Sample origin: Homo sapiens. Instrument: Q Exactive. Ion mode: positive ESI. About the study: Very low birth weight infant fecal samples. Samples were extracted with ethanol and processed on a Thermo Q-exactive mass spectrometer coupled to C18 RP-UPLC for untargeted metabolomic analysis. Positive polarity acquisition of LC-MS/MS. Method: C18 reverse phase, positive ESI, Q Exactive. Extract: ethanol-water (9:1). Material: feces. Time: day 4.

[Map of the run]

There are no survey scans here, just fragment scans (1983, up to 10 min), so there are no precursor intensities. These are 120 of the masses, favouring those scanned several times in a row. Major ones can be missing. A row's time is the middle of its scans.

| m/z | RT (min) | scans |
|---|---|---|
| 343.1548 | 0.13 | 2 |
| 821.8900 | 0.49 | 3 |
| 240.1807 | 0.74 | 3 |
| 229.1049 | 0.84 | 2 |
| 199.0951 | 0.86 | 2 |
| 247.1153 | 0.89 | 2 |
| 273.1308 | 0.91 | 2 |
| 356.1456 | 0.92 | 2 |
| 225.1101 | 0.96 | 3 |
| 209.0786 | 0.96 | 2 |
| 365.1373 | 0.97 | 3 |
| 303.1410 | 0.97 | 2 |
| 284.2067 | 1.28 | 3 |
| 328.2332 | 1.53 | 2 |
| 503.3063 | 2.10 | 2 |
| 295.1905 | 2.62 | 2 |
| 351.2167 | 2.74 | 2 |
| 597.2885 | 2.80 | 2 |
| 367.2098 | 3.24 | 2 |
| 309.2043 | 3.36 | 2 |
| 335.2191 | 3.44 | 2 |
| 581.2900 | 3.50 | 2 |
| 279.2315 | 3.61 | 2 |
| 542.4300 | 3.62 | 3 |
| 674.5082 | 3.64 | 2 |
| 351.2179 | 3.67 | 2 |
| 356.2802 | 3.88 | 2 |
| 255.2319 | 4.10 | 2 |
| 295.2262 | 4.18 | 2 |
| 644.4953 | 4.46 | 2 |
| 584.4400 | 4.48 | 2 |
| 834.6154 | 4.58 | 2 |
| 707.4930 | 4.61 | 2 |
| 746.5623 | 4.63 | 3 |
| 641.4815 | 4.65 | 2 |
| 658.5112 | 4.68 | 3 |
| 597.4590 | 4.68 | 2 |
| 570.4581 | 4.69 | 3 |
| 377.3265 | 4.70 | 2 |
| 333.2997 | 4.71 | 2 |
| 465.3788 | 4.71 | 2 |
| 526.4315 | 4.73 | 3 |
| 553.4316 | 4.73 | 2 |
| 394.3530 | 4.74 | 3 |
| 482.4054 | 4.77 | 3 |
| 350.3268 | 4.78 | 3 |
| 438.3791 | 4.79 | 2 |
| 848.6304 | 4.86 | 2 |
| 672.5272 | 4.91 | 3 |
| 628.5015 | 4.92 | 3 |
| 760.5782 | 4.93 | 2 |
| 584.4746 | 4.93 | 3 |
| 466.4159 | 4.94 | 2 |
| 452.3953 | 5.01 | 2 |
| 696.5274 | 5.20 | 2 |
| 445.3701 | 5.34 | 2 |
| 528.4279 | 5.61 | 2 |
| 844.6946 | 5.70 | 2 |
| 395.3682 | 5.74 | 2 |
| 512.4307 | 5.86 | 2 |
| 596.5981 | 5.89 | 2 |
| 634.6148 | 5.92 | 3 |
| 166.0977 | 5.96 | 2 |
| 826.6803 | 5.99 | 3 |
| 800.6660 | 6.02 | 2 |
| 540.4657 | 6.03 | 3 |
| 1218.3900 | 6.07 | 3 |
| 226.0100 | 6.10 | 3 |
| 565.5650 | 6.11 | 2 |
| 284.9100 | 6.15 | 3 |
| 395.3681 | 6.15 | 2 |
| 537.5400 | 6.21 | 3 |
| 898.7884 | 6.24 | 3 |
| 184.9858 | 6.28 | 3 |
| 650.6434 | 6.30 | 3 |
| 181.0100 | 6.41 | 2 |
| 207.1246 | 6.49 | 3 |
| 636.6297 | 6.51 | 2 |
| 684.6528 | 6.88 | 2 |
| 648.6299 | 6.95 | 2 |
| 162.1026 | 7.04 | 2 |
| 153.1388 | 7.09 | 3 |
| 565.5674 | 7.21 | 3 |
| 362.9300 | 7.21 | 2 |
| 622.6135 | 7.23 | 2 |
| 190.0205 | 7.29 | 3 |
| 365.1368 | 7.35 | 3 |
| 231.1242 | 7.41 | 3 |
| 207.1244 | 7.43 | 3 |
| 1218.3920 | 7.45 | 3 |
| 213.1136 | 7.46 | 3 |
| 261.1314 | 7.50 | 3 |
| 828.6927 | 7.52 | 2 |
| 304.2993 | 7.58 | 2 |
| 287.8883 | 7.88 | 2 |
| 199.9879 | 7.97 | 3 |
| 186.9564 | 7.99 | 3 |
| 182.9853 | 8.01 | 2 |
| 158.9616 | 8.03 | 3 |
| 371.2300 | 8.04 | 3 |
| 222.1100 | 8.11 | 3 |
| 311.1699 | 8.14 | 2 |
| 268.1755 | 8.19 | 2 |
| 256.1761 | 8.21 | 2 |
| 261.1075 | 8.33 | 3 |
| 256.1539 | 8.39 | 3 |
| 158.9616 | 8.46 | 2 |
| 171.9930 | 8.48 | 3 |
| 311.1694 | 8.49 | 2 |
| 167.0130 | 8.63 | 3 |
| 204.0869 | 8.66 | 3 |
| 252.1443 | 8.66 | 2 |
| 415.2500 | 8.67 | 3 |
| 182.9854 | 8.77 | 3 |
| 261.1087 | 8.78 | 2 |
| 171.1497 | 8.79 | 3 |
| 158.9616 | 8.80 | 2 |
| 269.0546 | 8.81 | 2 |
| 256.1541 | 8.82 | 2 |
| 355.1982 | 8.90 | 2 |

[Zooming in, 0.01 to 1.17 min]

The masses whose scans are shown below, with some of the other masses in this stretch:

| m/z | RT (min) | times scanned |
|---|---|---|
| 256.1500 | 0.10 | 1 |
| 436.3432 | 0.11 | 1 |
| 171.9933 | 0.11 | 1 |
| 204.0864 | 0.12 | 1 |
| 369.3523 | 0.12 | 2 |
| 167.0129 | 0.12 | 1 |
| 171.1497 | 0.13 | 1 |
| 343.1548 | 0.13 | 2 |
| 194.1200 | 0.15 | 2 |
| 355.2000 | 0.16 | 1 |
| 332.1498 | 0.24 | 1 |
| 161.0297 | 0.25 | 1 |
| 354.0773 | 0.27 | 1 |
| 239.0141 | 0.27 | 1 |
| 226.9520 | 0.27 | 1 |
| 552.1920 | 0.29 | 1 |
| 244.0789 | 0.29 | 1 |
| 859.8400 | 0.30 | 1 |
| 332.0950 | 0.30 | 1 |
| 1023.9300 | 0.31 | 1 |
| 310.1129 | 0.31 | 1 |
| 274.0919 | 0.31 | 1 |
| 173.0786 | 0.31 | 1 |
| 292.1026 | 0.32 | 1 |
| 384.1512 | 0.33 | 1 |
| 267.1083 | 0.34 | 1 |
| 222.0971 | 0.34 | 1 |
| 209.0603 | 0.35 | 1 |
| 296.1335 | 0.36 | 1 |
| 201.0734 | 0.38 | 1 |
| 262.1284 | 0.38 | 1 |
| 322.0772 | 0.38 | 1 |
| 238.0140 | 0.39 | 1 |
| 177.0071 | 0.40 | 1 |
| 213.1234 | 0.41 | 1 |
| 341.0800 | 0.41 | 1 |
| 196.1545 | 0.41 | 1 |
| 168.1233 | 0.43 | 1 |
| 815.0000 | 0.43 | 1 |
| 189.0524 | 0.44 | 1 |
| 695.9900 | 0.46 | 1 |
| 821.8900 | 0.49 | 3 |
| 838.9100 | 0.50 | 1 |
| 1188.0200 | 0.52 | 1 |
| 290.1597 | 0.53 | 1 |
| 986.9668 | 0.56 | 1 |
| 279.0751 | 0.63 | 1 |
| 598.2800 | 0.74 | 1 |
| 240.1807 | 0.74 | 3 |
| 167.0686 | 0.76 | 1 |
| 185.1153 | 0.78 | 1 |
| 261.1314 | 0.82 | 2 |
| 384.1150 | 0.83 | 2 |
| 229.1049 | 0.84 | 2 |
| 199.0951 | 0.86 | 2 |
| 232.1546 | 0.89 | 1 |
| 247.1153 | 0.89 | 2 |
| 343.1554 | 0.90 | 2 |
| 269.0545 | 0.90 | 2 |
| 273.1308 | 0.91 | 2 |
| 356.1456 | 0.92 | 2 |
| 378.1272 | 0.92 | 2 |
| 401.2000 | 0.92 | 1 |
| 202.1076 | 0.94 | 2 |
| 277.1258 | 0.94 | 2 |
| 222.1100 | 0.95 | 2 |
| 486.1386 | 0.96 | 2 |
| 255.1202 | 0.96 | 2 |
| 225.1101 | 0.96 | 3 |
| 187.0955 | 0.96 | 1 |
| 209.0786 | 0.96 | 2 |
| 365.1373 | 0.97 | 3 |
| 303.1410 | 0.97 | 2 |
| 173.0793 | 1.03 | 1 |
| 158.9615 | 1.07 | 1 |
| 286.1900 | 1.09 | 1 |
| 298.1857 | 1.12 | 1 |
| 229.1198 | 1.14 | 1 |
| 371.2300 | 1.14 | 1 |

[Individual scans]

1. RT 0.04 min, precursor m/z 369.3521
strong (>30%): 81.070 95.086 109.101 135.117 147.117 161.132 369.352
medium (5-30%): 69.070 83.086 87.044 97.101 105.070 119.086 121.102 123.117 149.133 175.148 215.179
The ion is C27H45+.
Peaks: m/z 69.070 C5H9+ | m/z 81.070 C6H9+ | m/z 83.086 C6H11+ | m/z 95.086 C7H11+ | m/z 97.101 C7H13+ | m/z 105.070 C8H9+ | m/z 109.101 C8H13+ | m/z 119.086 C9H11+ | m/z 121.102 C9H13+ | m/z 123.117 C9H15+ | m/z 135.117 C10H15+ | m/z 147.117 C11H15+ | m/z 149.133 C11H17+ | m/z 161.132 C12H17+ | m/z 175.148 C13H19+ | m/z 215.179 C16H23+ | m/z 369.352 C27H45+ (precursor)

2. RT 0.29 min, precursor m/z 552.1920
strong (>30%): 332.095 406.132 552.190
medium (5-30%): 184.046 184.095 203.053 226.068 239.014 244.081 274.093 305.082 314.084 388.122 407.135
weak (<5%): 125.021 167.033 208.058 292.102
Formula C20H35NO15, ion [M+Na]+. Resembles Glycan H-Trisaccharide (CC(=O)NC1C(O)OC(CO)C(OC2OC(CO)C(O)C(O)C2OC2OC(C)C(O)C(O)C2O)C1O) but not peak for peak; possibly an isomer. Could also be Glycan Le-X Trisaccharide (CC(=O)NC1C(O)OC(CO)C(OC2OC(CO)C(O)C(O)C2O)C1OC1OC(C)C(O)C(O)C1O).
Peaks: m/z 203.053 C6H12NaO6+ | m/z 208.058 C8H11NNaO4+ | m/z 226.068 C8H13NNaO5+ | m/z 388.122 C14H23NNaO10+ | m/z 406.132 C14H25NNaO11+ | m/z 552.190 C20H35NNaO15+ (precursor)

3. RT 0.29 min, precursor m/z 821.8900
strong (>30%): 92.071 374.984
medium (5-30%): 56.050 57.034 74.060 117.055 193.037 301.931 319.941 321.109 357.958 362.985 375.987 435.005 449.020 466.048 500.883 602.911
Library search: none. Formula: undetermined. Small ions: 117.055 C5H9O3+, 92.071 C3H10NO2+, 74.060 C3H8NO+, 57.034 C3H5O+, 56.050 C3H6N+.

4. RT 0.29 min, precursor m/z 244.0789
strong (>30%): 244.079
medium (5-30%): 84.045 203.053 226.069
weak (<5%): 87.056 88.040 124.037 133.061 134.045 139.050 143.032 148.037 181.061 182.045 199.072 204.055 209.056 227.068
C8H15NNaO6+; most likely C8H15NO6 as [M+Na]+. No structure assigned. Class: Organooxygen compounds.
Peaks: m/z 84.045 C4H6NO+ | m/z 88.040 C3H6NO2+ | m/z 124.037 C4H7NNaO2+ | m/z 134.045 C4H8NO4+ | m/z 143.032 C4H8NaO4+ | m/z 203.053 C6H12NaO6+ (C2H3N lost) | m/z 226.069 C8H13NNaO5+ (H2O lost) | m/z 244.079 C8H15NNaO6+ (precursor)

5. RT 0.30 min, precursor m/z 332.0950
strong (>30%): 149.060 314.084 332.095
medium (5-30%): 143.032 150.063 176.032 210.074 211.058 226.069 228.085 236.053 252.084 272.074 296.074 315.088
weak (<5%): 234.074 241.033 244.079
The ion is C11H19NNaO9+.
Peaks: m/z 143.032 C4H8NaO4+ | m/z 149.060 C9H9O2+ | m/z 210.074 C8H13NNaO4+ | m/z 211.058 C8H12NaO5+ | m/z 226.069 C8H13NNaO5+ | m/z 228.085 C8H15NNaO5+ | m/z 241.033 C8H10NaO7+ (C3H9NO2 lost) | m/z 252.084 C10H15NNaO5+ (CH4O4 lost) | m/z 272.074 C9H15NNaO7+ (C2H4O2 lost) | m/z 314.084 C11H17NNaO8+ (H2O lost) | m/z 332.095 C11H19NNaO9+ (precursor)

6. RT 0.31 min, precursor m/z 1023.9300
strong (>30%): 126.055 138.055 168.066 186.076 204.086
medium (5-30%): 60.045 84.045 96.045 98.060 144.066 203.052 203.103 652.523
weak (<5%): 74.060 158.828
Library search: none. Formula: undetermined. Small ions: 144.066 C6H10NO3+, 84.045 C4H6NO+, 60.045 C2H6NO+.

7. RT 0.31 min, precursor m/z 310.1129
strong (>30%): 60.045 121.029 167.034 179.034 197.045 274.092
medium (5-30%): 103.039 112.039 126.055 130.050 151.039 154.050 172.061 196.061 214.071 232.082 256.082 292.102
N-acetylneuraminate, C11H19NO9, [M+H]+, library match (level 2). SMILES CC(O)=NC1C(O)CC(O)(C(=O)O)OC1C(O)C(O)CO Could also be Aceneuramic acid (CC(=O)NC(C(O)CC(=O)C(=O)O)C(O)C(O)C(O)CO).
Peaks: m/z 60.045 C2H6NO+ | m/z 103.039 C4H7O3+ | m/z 112.039 C5H6NO2+ | m/z 121.029 C7H5O2+ | m/z 126.055 C6H8NO2+ | m/z 130.050 C5H8NO3+ | m/z 151.039 C8H7O3+ | m/z 154.050 C7H8NO3+ | m/z 167.034 C8H7O4+ | m/z 172.061 C7H10NO4+ | m/z 179.034 C9H7O4+ | m/z 196.061 C9H10NO4+ | m/z 197.045 C9H9O5+ | m/z 214.071 C9H12NO5+ | m/z 232.082 C9H14NO6+ (C2H6O3 lost) | m/z 256.082 C11H14NO6+ (3 H2O lost) | m/z 274.092 C11H16NO7+ (2 H2O lost) | m/z 292.102 C11H18NO8+ (H2O lost)

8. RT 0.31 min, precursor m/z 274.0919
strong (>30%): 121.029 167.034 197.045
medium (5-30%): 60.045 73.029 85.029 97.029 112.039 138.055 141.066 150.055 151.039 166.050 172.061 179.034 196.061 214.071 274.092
Comes out with scan 7, and together they fit one molecule, C11H19NO9, as [M+H]+ there and [M+H-2H2O]+ here. That would make the ion C11H16NO7+.
Peaks: m/z 60.045 C2H6NO+ | m/z 73.029 C3H5O2+ | m/z 85.029 C4H5O2+ | m/z 97.029 C5H5O2+ | m/z 112.039 C5H6NO2+ | m/z 121.029 C7H5O2+ | m/z 138.055 C7H8NO2+ | m/z 150.055 C8H8NO2+ | m/z 151.039 C8H7O3+ | m/z 166.050 C8H8NO3+ | m/z 167.034 C8H7O4+ | m/z 172.061 C7H10NO4+ | m/z 179.034 C9H7O4+ | m/z 196.061 C9H10NO4+ (C2H6O3 lost) | m/z 197.045 C9H9O5+ (C2H7NO2 lost) | m/z 214.071 C9H12NO5+ (C2H4O2 lost) | m/z 274.092 C11H16NO7+ (precursor)

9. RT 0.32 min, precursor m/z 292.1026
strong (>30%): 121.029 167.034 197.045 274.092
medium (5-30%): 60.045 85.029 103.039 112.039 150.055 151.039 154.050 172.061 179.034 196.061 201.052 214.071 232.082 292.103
Elutes with scan 7, and the two masses fit one molecule, C11H19NO9, as [M+H]+ there and [M+H-H2O]+ here. That would make the ion C11H18NO8+.
Peaks: m/z 60.045 C2H6NO+ | m/z 85.029 C4H5O2+ | m/z 103.039 C4H7O3+ | m/z 112.039 C5H6NO2+ | m/z 121.029 C7H5O2+ | m/z 150.055 C8H8NO2+ | m/z 151.039 C8H7O3+ | m/z 154.050 C7H8NO3+ | m/z 167.034 C8H7O4+ | m/z 172.061 C7H10NO4+ | m/z 179.034 C9H7O4+ | m/z 196.061 C9H10NO4+ | m/z 197.045 C9H9O5+ | m/z 214.071 C9H12NO5+ (C2H6O3 lost) | m/z 232.082 C9H14NO6+ (C2H4O2 lost) | m/z 274.092 C11H16NO7+ (H2O lost) | m/z 292.103 C11H18NO8+ (precursor)

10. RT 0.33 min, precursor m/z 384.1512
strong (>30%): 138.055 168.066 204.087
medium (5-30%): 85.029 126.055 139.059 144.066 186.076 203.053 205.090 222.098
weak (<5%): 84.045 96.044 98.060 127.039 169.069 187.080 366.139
Gal.beta.1-4GlcNAc, CC(=O)NC1C(O)OC(CO)C(OC2OC(CO)C(O)C(O)C2O)C1O or a close isomer (C14H25NO11, [M+H]+).
Peaks: m/z 84.045 C4H6NO+ | m/z 85.029 C4H5O2+ | m/z 98.060 C5H8NO+ | m/z 126.055 C6H8NO2+ | m/z 138.055 C7H8NO2+ | m/z 144.066 C6H10NO3+ | m/z 168.066 C8H10NO3+ | m/z 186.076 C8H12NO4+ | m/z 204.087 C8H14NO5+ | m/z 222.098 C8H16NO6+
Structure candidates for C14H25NO11 [M+H]+, most likely first: 0.27 Gal.beta.1-4GlcNAc, CC(=O)NC1C(O)OC(CO)C(OC2OC(CO)C(O)C(O)C2O)C1O | 0.14 Glycan Lacto-N-biose, CC(=O)NC1C(O)OC(CO)C(O)C1OC1OC(CO)C(O)C(O)C1O | 0.07 beta-Galp-(1->6)-GlcNAcp, CC(=O)NC1C(O)OC(COC2OC(CO)C(O)C(O)C2O)C(O)C1O | 0.03 beta-GalpNAc-(1->2)-Galp, CC(=O)NC1C(OC2C(O)OC(CO)C(O)C2O)OC(CO)C(O)C1O | 0.49 something else

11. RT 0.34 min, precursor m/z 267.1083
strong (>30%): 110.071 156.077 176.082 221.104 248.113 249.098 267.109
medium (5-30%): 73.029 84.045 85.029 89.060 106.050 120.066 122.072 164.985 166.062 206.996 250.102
The ion is C11H15N4O4+.
Peaks: m/z 73.029 C3H5O2+ | m/z 84.045 C4H6NO+ | m/z 85.029 C4H5O2+ | m/z 89.060 C4H9O2+ | m/z 106.050 C3H8NO3+ | m/z 110.071 C5H8N3+ | m/z 120.066 C4H10NO3+ | m/z 122.072 C6H8N3+ | m/z 156.077 C6H10N3O2+ | m/z 166.062 C7H8N3O2+ | m/z 176.082 C9H10N3O+ (C2H5NO3 lost) | m/z 221.104 C10H13N4O2+ (CH2O2 lost) | m/z 249.098 C11H13N4O3+ (H2O lost) | m/z 267.109 C11H15N4O4+ (precursor)
Structure candidates, most likely first: 0.06 O=C1CCC(C(=O)NC(Cc2cnc[nH]2)C(=O)O)N1 as [M+H]+ | 0.06 Glutamylhistidine, NC(CCC(=O)O)C(=O)NC(Cc1c[nH]cn1)C(=O)O as [M+H-H2O]+ | 0.88 something else

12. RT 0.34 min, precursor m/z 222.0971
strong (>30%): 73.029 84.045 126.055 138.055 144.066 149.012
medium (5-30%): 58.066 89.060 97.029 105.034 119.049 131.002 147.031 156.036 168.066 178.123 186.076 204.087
Elutes with scan 4, and the two masses fit one molecule, C8H15NO6, as [M+Na]+ there and [M+H]+ here. Tentatively CC(=O)NC1C(O)C(O)OC(CO)C1O or a related isomer (C8H15NO6, [M+H]+). Class: Organooxygen compounds.
Peaks: m/z 58.066 C3H8N+ | m/z 73.029 C3H5O2+ | m/z 84.045 C4H6NO+ | m/z 89.060 C4H9O2+ | m/z 97.029 C5H5O2+ | m/z 105.034 C7H5O+ | m/z 126.055 C6H8NO2+ | m/z 138.055 C7H8NO2+ | m/z 144.066 C6H10NO3+ (C2H6O3 lost) | m/z 168.066 C8H10NO3+ (3 H2O lost) | m/z 186.076 C8H12NO4+ (2 H2O lost) | m/z 204.087 C8H14NO5+ (H2O lost)

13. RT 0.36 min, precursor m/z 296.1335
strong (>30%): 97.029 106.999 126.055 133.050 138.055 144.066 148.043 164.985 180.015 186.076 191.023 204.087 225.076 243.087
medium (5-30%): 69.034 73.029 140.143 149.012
The ion is C11H22NO8+. A better scan would help confirm this.
Peaks: m/z 69.034 C4H5O+ | m/z 73.029 C3H5O2+ | m/z 97.029 C5H5O2+ | m/z 106.999 C2H3O5+ | m/z 133.050 C5H9O4+ | m/z 180.015 C4H6NO7+ | m/z 186.076 C8H12NO4+ | m/z 204.087 C8H14NO5+ (C3H8O3 lost) | m/z 225.076 C11H13O5+ | m/z 243.087 C11H15O6+ (2 H2O + NH3 lost)

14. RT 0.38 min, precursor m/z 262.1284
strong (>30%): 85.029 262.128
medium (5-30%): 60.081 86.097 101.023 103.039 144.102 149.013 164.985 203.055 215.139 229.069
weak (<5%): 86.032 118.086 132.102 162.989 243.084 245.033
Lipid: CAR 4:1;O2 (C11H19NO6, [M+H]+).
Peaks: m/z 60.081 C3H10N+ | m/z 85.029 C4H5O2+ | m/z 86.097 C5H12N+ | m/z 101.023 C4H5O3+ | m/z 103.039 C4H7O3+ | m/z 118.086 C5H12NO2+ | m/z 132.102 C6H14NO2+ | m/z 144.102 C7H14NO2+ | m/z 203.055 C8H11O6+ (C3H9N lost) | m/z 262.128 C11H20NO6+ (precursor)

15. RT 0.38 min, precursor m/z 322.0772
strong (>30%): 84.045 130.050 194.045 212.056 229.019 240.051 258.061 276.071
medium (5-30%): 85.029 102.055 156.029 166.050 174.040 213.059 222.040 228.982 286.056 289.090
C11H16NO10+; most likely C11H15NO10 as [M+H]+. No structure assigned.
Peaks: m/z 84.045 C4H6NO+ | m/z 85.029 C4H5O2+ | m/z 102.055 C4H8NO2+ | m/z 130.050 C5H8NO3+ | m/z 156.029 C6H6NO4+ | m/z 166.050 C8H8NO3+ | m/z 174.040 C6H8NO5+ | m/z 194.045 C9H8NO4+ | m/z 212.056 C9H10NO5+ | m/z 222.040 C10H8NO5+ | m/z 240.051 C10H10NO6+ | m/z 258.061 C10H12NO7+ (CH2O2 + H2O lost) | m/z 276.071 C10H14NO8+ (CH2O2 lost) | m/z 286.056 C11H12NO8+ (2 H2O lost)

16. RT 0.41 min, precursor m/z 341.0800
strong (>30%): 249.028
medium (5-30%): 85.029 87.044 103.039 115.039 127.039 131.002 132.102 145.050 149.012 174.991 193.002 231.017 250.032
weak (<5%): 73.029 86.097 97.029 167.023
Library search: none. Formula: undetermined. Small ions: 115.039 C5H7O3+, 103.039 C4H7O3+, 87.044 C4H7O2+, 85.029 C4H5O2+.

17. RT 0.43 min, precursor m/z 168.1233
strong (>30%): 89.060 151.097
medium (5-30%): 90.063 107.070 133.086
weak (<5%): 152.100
Likely Triethylene glycol, OCCOCCOCCO (C6H14O4, [M+NH4]+). Class: Organooxygen compounds.
Peaks: m/z 89.060 C4H9O2+ (*CCOCCO) | m/z 107.070 C4H11O3+ (*OCCOCCO) | m/z 151.097 C6H15O4+ (NH3 lost)
Structure candidates for C6H14O4 [M+NH4]+, most likely first: 0.81 Triethylene glycol, OCCOCCOCCO | 0.19 something else

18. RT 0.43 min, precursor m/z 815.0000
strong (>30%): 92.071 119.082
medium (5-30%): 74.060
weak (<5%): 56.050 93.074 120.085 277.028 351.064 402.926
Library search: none. Formula: undetermined. Small ions: 92.071 C3H10NO2+, 74.060 C3H8NO+.

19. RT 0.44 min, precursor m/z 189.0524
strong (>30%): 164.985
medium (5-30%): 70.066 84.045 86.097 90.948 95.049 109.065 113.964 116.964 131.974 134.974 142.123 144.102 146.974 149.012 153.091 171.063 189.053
Appears at about the same time as scan 17, and together they fit one molecule, C6H14O4, as [M+NH4]+ there and [M+K]+ here. Without that clue: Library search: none. Formula: undetermined. Small ions: 84.045 C4H6NO+, 70.066 C4H8N+.

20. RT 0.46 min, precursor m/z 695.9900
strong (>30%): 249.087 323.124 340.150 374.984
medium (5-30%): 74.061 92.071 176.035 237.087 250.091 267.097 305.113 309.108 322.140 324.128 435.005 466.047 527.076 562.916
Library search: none. Formula: undetermined. Small ions: 92.071 C3H10NO2+, 74.061 C3H8NO+.

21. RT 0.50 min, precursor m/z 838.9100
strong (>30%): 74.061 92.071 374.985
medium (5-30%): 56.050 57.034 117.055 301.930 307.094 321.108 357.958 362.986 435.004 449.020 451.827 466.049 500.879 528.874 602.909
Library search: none. Formula: undetermined. Small ions: 117.055 C5H9O3+, 92.071 C3H10NO2+, 74.061 C3H8NO+, 57.034 C3H5O+, 56.050 C3H6N+.

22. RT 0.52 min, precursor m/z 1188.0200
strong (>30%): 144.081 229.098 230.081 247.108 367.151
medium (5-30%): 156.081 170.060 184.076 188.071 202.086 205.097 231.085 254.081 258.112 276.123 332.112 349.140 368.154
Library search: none. Formula: undetermined. Small ions: 156.081 C11H10N+, 144.081 C10H10N+.

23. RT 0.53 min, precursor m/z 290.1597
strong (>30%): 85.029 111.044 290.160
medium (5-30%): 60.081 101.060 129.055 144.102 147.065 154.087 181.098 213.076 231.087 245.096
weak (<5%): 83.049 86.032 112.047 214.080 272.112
Lipid CAR 6:1;O2 (C13H23NO6, [M+H]+), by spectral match.
Peaks: m/z 60.081 C3H10N+ | m/z 83.049 C5H7O+ | m/z 85.029 C4H5O2+ | m/z 101.060 C5H9O2+ | m/z 111.044 C6H7O2+ | m/z 129.055 C6H9O3+ | m/z 144.102 C7H14NO2+ | m/z 213.076 C10H13O5+ | m/z 231.087 C10H15O6+ (C3H9N lost) | m/z 290.160 C13H24NO6+ (precursor)

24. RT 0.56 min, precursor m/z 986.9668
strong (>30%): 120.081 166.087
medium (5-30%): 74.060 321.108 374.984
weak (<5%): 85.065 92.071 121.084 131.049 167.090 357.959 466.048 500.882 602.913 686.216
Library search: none. Formula: undetermined. Small ions: 120.081 C8H10N+, 74.060 C3H8NO+.

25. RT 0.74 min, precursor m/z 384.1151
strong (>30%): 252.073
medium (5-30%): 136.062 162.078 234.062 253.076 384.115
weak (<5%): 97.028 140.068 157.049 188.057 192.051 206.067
Neutral formula C14H17N5O8 ([M+H]+); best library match S-N6-succinyladenosine, SMILES O=C(O)CC(Nc1ncnc2c1ncn2C1OC(CO)C(O)C1O)C(=O)O.
Peaks: m/z 136.062 C5H6N5+ protonated adenine | m/z 162.078 C7H8N5+ | m/z 188.057 C8H6N5O+ | m/z 252.073 C9H10N5O4+ (*n1cnc2c(NC(CC(=O)O)C(=O)O)ncnc21) | m/z 384.115 C14H18N5O8+ (precursor)

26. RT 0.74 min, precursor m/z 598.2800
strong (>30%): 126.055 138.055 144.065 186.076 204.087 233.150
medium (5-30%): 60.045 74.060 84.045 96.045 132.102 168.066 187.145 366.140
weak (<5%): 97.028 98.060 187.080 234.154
C24H44N3O14+; most likely C24H43N3O14 as [M+H]+. No structure assigned.
Peaks: m/z 60.045 C2H6NO+ | m/z 74.060 C3H8NO+ | m/z 84.045 C4H6NO+ | m/z 96.045 C5H6NO+ | m/z 97.028 C5H5O2+ | m/z 98.060 C5H8NO+ | m/z 126.055 C6H8NO2+ | m/z 132.102 C6H14NO2+ | m/z 138.055 C7H8NO2+ | m/z 144.065 C6H10NO3+ | m/z 168.066 C8H10NO3+ | m/z 186.076 C8H12NO4+ | m/z 187.145 C9H19N2O2+ | m/z 204.087 C8H14NO5+ | m/z 233.150 C10H21N2O4+ | m/z 366.140 C14H24NO10+
Structure candidates for C24H43N3O14 [M+H]+, most likely first: 0.08 CCC(C)C(NC(=O)C(N)C(C)OC1OC(CO)C(O)C(OC2OC(CO)C(O)C(O)C2O)C1NC(C)=O)C(=O)O (in silico) | 0.04 CC(=O)NC1C(OC(C)C(N)C(=O)NC(CC(C)C)C(=O)O)OC(CO)C(O)C1OC1OC(CO)C(O)C(O)C1O (in silico) | 0.88 something else

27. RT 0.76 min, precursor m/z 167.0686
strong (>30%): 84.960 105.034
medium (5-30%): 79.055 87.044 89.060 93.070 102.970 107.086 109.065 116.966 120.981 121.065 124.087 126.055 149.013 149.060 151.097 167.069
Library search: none. Formula: undetermined. Small ions: 107.086 C8H11+, 93.070 C7H9+, 89.060 C4H9O2+, 87.044 C4H7O2+.

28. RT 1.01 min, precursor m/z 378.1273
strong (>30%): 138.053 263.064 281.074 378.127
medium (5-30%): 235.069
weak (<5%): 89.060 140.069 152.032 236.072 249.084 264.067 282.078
C15H21N3NaO7+; most likely C15H21N3O7 as [M+Na]+. No structure assigned.
Peaks: m/z 138.053 C5H9NNaO2+ | m/z 235.069 C9H12N2NaO4+ | m/z 263.064 C10H12N2NaO5+ | m/z 281.074 C10H14N2NaO6+ (C5H7NO lost) | m/z 378.127 C15H21N3NaO7+ (precursor)
Structure candidates for C15H21N3O7 [M+Na]+, most likely first: 0.20 O=C(O)CCC(NC(=O)C1CCC(=O)N1)C(=O)N1CCCC1C(=O)O (in silico) | 0.80 something else

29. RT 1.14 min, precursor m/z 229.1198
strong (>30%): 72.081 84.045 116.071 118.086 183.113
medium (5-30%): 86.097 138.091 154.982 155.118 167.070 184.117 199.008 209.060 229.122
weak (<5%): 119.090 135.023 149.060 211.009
C10H17N2O4+; most likely C10H16N2O4 as [M+H]+. No structure assigned. Class: Carboxylic acids and derivatives.
Peaks: m/z 72.081 C4H10N+ | m/z 84.045 C4H6NO+ | m/z 86.097 C5H12N+ | m/z 116.071 C5H10NO2+ | m/z 118.086 C5H12NO2+ | m/z 138.091 C8H12NO+ (C2H5NO3 lost) | m/z 155.118 C8H15N2O+ (C2H2O3 lost) | m/z 167.070 C9H11O3+ (CH6N2O lost) | m/z 183.113 C9H15N2O2+ (CH2O2 lost)
Structure candidates for C10H16N2O4 [M+H]+, most likely first: 0.14 Pyroglutamylvaline, CC(C)C(NC(=O)C1CCC(=O)N1)C(=O)O | 0.86 something else

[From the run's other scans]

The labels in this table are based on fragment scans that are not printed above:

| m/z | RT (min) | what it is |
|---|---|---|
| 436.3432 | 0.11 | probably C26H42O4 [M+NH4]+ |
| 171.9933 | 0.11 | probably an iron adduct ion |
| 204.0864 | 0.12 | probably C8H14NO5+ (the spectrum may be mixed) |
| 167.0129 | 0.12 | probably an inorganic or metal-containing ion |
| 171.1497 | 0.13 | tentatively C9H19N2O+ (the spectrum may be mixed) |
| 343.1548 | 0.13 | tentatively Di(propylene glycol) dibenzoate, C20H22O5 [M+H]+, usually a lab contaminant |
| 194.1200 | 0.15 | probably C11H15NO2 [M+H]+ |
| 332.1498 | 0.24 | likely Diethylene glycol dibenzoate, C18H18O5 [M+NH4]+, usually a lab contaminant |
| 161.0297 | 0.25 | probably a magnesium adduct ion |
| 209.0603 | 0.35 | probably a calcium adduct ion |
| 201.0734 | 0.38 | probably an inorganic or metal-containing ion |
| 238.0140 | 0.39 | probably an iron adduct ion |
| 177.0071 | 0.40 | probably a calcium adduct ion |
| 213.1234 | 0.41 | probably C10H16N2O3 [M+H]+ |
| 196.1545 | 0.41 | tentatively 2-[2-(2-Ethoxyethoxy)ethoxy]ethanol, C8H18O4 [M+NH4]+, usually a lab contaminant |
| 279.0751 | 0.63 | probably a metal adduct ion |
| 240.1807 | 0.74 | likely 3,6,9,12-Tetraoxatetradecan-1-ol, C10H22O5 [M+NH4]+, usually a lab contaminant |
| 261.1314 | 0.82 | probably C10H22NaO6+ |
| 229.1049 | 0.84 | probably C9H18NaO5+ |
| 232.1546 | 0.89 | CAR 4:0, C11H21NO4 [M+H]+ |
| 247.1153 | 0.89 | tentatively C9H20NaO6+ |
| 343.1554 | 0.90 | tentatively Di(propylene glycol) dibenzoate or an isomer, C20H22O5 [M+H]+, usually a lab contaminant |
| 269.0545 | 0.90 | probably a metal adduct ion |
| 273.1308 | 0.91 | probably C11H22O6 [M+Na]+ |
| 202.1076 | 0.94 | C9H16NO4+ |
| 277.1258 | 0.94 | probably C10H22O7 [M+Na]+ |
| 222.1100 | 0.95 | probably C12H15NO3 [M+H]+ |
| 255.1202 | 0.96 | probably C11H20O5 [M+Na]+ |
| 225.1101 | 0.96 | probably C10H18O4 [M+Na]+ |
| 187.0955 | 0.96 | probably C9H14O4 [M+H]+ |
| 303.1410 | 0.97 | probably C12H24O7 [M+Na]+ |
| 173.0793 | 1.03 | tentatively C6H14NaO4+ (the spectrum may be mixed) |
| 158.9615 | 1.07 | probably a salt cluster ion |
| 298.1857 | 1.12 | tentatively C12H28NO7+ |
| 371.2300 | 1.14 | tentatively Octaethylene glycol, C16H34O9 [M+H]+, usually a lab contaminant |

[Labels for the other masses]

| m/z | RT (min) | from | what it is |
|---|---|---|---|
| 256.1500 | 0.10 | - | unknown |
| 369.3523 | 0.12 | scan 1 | C27H45+ |
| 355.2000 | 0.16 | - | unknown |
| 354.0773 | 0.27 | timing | probably [M+2Na-H]+ of the molecule that gives 310.1129 (putatively N-acetylneuraminate or an isomer) |
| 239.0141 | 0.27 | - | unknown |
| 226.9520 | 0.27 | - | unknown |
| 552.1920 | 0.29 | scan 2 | tentatively Glycan H-Trisaccharide or an isomer, C20H35NO15 [M+Na]+ |
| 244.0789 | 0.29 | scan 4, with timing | probably [M+Na]+ of the molecule that gives 222.0971 (tentatively CC(=O)NC1C(O)C(O)OC(CO)C1O or an isomer) |
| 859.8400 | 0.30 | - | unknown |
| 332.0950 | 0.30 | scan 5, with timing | probably [M+Na]+ of the molecule that gives 310.1129 (putatively N-acetylneuraminate or an isomer) |
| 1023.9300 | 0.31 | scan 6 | unknown |
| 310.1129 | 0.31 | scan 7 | putatively N-acetylneuraminate or an isomer, C11H19NO9 [M+H]+ |
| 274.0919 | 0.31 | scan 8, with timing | probably [M+H-2H2O]+ of the molecule that gives 310.1129 (putatively N-acetylneuraminate or an isomer) |
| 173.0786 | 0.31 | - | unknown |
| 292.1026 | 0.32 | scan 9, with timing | probably [M+H-H2O]+ of the molecule that gives 310.1129 (putatively N-acetylneuraminate or an isomer) |
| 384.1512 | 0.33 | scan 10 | Gal.beta.1-4GlcNAc or an isomer, C14H25NO11 [M+H]+ |
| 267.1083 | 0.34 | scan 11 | C11H15N4O4+ |
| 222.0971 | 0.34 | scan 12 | tentatively CC(=O)NC1C(O)C(O)OC(CO)C1O or an isomer, C8H15NO6 [M+H]+ |
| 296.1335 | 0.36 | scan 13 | probably C11H22NO8+ |
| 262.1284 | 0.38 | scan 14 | CAR 4:1;O2, C11H19NO6 [M+H]+ |
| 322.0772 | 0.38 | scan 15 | probably C11H15NO10 [M+H]+ |
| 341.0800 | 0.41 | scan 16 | unknown |
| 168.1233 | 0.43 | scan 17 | likely Triethylene glycol, C6H14O4 [M+NH4]+, usually a lab contaminant |
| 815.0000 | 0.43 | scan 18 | unknown |
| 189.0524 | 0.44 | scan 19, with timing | probably [M+K]+ of the molecule that gives 168.1233 (likely Triethylene glycol), usually a lab contaminant |
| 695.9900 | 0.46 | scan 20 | unknown |
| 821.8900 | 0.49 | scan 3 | unknown |
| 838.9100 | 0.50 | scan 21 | unknown |
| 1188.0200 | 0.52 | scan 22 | unknown |
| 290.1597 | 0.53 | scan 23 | putatively CAR 6:1;O2, C13H23NO6 [M+H]+ |
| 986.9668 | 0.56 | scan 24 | unknown |
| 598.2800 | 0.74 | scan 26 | probably C24H43N3O14 [M+H]+ |
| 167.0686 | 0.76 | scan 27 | unknown |
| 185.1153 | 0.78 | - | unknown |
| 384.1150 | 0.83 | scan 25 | putatively S-N6-succinyladenosine, C14H17N5O8 [M+H]+ |
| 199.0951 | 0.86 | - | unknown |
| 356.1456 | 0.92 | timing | probably [M+H]+ of the molecule that gives 378.1272 (C15H21N3O7) |
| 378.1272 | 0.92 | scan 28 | probably C15H21N3O7 [M+Na]+ |
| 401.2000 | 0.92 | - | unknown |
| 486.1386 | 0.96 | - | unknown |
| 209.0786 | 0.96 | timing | probably [M+Na]+ of the molecule that gives 187.0955 (C9H14O4) |
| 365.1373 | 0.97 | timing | probably [M+Na]+ of the molecule that gives 343.1554 (tentatively Di(propylene glycol) dibenzoate or an isomer), usually a lab contaminant |
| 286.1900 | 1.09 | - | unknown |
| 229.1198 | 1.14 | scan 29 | probably C10H16N2O4 [M+H]+ |

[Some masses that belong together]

- At 0.31 min, 5 masses probably come from one molecule, putatively N-acetylneuraminate or an isomer (C11H19NO9): 310.1129 [M+H]+, 332.0950 [M+Na]+, 292.1026 [M+H-H2O]+, 274.0919 [M+H-2H2O]+ and 354.0773 [M+2Na-H]+.
- At 0.34 min, 2 masses probably come from one molecule, tentatively CC(=O)NC1C(O)C(O)OC(CO)C1O or an isomer (C8H15NO6): 222.0971 [M+H]+ and 244.0789 [M+Na]+.
- At 0.43 min, 2 masses probably come from one molecule, likely Triethylene glycol (C6H14O4), usually a lab contaminant: 168.1233 [M+NH4]+ and 189.0524 [M+K]+.
- At 0.90 min, 2 masses probably come from one molecule, tentatively Di(propylene glycol) dibenzoate or an isomer (C20H22O5), usually a lab contaminant: 343.1554 [M+H]+ and 365.1373 [M+Na]+.
- At 0.92 min, 2 masses probably come from one molecule, C15H21N3O7: 378.1272 [M+Na]+ and 356.1456 [M+H]+.
- At 0.96 min, 2 masses probably come from one molecule, C9H14O4: 187.0955 [M+H]+ and 209.0786 [M+Na]+.